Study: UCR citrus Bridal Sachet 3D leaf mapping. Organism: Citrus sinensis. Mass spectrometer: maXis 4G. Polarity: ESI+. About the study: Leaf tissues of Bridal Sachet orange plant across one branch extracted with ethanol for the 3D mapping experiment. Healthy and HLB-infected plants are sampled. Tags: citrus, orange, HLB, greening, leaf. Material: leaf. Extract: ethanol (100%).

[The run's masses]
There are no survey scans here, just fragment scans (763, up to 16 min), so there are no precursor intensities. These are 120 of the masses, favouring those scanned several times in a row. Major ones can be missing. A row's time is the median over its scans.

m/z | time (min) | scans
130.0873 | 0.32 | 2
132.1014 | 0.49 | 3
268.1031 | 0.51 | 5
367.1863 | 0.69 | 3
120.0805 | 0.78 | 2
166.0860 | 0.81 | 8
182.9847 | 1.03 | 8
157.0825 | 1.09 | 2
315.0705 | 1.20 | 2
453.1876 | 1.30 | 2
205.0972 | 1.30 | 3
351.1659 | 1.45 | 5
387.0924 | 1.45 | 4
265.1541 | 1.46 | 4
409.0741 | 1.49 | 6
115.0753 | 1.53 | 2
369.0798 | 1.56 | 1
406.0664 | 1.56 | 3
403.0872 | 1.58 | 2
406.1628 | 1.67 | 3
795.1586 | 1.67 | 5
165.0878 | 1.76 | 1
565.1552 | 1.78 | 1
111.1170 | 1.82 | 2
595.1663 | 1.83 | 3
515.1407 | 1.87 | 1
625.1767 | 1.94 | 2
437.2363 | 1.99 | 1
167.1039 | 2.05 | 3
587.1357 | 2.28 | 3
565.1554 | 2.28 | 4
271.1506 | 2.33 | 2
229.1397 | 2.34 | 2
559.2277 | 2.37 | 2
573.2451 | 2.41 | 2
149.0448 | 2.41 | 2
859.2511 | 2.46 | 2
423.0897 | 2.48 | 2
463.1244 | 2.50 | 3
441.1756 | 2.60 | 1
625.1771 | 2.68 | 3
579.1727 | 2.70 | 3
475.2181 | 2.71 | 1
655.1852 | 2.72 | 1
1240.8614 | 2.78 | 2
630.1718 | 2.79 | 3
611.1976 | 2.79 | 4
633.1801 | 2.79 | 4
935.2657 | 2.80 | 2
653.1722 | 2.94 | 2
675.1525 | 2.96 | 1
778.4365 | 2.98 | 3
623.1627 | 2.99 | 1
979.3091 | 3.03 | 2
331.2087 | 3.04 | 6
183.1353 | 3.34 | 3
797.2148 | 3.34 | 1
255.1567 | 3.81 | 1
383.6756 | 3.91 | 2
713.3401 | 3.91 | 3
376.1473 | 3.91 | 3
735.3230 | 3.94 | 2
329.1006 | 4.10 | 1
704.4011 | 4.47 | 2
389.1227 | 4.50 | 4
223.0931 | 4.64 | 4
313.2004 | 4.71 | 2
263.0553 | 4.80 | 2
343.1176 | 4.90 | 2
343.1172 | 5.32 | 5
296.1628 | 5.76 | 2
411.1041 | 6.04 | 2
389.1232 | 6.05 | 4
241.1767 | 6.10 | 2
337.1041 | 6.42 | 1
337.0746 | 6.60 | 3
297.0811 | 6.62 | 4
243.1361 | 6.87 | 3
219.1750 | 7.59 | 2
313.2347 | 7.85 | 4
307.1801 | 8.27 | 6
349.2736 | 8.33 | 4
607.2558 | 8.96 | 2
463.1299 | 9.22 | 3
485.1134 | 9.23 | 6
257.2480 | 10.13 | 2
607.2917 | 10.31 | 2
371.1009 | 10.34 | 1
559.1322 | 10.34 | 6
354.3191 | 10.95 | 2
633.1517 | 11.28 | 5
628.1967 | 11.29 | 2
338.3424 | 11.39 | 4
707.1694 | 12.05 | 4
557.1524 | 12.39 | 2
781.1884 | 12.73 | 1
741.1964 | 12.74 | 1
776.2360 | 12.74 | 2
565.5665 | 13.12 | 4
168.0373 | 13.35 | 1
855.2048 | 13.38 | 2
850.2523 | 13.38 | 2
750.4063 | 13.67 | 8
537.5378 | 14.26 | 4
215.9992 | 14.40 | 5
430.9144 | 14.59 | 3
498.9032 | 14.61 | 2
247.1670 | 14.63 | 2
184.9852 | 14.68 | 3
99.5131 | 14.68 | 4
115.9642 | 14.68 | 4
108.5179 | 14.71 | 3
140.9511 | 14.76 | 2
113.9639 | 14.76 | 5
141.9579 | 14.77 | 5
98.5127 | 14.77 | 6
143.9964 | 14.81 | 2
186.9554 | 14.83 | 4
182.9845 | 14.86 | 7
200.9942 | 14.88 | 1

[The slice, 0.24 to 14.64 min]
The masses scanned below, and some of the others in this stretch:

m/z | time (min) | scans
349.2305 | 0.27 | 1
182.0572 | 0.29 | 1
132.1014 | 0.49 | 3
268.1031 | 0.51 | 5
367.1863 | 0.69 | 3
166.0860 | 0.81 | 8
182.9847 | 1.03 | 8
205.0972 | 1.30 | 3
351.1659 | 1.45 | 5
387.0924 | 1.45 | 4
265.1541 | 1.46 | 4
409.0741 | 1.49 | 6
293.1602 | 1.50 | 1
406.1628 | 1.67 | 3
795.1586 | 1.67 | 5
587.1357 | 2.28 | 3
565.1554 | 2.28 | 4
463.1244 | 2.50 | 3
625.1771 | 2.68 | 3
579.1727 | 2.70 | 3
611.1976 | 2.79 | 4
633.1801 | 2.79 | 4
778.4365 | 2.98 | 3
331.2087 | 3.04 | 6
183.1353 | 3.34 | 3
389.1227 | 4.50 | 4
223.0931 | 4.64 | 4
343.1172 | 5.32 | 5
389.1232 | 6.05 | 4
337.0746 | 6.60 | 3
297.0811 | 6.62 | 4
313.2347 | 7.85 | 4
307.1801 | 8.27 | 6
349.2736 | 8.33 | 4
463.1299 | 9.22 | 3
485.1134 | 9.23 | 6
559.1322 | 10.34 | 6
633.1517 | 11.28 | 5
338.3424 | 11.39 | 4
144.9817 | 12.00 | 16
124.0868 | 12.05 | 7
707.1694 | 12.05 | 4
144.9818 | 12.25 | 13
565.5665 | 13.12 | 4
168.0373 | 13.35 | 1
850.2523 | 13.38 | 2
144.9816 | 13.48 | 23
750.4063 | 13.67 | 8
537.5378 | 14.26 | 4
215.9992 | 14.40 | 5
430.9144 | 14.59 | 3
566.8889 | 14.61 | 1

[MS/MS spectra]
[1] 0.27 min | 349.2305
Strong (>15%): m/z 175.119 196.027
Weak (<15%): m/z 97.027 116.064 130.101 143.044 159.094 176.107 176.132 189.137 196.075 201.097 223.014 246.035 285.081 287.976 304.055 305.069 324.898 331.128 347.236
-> [2M+H]+ of C6H14N4O2; probably Arginine, NC(N)=NCCCC(N)C(=O)O or a near isomer. This ion alone may not settle the call.
Peak formulas, by exact mass: 143.044: C5H7N2O3+; 175.119: C6H15N4O2+; 201.097: C7H13N4O3+

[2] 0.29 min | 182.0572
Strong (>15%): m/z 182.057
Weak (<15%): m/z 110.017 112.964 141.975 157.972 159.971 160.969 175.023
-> Best ion formula, uncertain: C7H13KNO2+. This ion alone may not settle the call.

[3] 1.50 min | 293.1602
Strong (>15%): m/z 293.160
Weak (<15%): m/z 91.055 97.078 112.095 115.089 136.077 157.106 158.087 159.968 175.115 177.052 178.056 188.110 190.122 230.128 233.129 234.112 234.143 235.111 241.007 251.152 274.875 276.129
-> Ion C14H21N4O3+, likely [M+H]+ of C14H20N4O3; structure open.

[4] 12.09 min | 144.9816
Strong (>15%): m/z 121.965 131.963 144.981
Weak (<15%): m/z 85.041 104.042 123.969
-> Best ion formula, uncertain: C2H7ClO3P+. Some main peaks are unassigned, so the spectrum may be mixed.

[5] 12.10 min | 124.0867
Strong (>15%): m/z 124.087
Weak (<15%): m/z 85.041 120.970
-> Composition C6H10N3+; not identified further. A better scan would help confirm this.

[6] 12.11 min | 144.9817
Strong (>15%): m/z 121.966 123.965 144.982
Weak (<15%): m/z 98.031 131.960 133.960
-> Likely inorganic or metal-containing ion.

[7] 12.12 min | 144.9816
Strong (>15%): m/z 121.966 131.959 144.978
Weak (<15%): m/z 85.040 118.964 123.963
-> Likely inorganic or metal-containing ion.

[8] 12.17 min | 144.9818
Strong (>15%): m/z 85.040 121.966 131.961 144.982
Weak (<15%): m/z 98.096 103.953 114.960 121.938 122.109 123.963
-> Likely inorganic or metal-containing ion.

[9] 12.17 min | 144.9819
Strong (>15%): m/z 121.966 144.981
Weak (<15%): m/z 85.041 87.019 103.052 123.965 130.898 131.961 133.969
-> Likely inorganic or metal-containing ion.

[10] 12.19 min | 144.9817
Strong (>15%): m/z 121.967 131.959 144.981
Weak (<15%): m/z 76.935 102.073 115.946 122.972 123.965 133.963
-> Likely inorganic or metal-containing ion.

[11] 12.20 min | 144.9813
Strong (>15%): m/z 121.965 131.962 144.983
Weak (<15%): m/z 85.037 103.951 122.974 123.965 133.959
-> Likely inorganic or metal-containing ion.

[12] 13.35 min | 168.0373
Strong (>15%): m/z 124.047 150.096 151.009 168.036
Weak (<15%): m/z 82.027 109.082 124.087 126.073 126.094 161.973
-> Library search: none. No formula scored well. Neutral losses: NH3 to 151.009, CO2 to 124.047.

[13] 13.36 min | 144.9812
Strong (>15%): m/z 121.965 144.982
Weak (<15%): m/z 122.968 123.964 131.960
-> Likely inorganic or metal-containing ion.

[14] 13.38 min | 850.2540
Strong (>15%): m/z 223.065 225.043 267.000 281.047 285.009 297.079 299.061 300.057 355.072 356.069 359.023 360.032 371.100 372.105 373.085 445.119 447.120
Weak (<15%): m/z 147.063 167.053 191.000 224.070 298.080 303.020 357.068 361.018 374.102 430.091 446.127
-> Likely siloxane background ion.

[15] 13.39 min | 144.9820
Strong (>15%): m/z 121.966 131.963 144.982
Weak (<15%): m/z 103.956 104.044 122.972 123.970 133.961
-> Likely inorganic or metal-containing ion.

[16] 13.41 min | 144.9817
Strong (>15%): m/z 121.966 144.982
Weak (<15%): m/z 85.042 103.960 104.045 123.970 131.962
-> Likely inorganic or metal-containing ion.

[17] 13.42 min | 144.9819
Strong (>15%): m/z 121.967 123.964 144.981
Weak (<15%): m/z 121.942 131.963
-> Likely inorganic or metal-containing ion.

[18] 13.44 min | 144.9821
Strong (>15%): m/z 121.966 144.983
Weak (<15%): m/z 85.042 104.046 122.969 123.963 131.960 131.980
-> Likely inorganic or metal-containing ion.

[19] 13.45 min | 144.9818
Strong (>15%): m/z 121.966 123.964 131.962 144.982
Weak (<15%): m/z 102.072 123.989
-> Likely inorganic or metal-containing ion.

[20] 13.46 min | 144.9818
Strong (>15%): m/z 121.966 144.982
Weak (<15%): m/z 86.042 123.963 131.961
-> Likely inorganic or metal-containing ion.

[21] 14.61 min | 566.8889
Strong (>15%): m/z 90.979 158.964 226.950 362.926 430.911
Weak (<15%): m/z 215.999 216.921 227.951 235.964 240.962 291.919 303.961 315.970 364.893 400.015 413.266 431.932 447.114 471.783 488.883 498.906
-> Likely salt cluster ion.

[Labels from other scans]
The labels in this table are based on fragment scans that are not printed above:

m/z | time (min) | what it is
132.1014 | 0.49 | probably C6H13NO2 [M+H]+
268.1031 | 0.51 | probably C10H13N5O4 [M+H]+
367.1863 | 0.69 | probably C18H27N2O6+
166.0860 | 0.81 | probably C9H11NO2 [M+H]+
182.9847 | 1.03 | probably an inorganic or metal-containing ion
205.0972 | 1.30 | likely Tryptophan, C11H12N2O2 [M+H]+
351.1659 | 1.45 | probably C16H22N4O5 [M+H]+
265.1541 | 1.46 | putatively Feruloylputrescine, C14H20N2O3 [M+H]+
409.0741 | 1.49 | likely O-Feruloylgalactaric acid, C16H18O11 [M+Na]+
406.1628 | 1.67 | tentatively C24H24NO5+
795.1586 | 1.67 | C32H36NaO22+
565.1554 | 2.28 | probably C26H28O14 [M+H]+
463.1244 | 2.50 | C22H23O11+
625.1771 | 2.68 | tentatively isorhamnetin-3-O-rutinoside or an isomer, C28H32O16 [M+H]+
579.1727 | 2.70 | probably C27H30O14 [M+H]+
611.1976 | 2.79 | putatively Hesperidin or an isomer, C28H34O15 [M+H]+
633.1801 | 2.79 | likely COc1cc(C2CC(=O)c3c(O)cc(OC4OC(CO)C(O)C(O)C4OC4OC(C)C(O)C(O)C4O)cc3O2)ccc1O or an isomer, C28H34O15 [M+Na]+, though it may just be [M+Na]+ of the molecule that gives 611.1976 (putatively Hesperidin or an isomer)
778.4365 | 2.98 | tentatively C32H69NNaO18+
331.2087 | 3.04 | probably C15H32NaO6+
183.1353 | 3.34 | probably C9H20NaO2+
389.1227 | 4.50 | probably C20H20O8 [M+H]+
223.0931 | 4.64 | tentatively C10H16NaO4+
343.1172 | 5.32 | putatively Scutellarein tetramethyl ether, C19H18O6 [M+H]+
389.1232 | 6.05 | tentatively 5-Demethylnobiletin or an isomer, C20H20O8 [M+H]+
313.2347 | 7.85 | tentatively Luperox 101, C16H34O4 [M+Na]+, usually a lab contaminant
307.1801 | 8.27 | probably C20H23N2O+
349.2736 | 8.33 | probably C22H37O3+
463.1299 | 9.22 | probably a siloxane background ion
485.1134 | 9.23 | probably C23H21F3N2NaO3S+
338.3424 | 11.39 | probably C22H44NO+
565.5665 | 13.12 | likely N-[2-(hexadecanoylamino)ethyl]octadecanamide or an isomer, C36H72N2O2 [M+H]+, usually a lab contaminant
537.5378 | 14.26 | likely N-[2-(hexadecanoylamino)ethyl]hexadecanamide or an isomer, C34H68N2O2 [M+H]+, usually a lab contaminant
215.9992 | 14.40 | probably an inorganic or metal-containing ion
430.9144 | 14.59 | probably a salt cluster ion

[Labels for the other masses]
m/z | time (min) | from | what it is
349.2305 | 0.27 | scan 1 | likely Arginine or an isomer, C6H14N4O2 [2M+H]+
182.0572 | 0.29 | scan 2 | tentatively C7H13KNO2+
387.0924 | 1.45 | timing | probably [M+H]+ of the molecule that gives 409.0741 (likely O-Feruloylgalactaric acid)
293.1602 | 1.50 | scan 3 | probably C14H20N4O3 [M+H]+
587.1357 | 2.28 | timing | probably [M+Na]+ of the molecule that gives 565.1554 (C26H28O14)
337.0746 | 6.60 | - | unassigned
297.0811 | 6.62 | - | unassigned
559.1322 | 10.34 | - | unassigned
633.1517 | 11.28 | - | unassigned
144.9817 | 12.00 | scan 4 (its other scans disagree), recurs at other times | tentatively C2H7ClO3P+ (the spectrum may be mixed) (perhaps background, or a peak's tail)
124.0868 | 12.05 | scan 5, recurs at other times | probably C6H10N3+ (perhaps background, or a peak's tail)
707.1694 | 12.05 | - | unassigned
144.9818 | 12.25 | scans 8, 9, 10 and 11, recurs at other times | probably an inorganic or metal-containing ion (perhaps background, or a peak's tail)
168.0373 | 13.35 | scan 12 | unassigned
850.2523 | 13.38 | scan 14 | probably a siloxane background ion
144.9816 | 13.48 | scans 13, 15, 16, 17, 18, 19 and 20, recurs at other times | probably an inorganic or metal-containing ion (perhaps background, or a peak's tail)
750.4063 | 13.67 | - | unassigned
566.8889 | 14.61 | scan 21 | probably a salt cluster ion

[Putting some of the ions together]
- At 1.49 min, 2 masses probably come from one molecule, likely O-Feruloylgalactaric acid (C16H18O11): 409.0741 [M+Na]+ and 387.0924 [M+H]+.
- At 2.28 min, 2 masses probably come from one molecule, C26H28O14: 565.1554 [M+H]+ and 587.1357 [M+Na]+.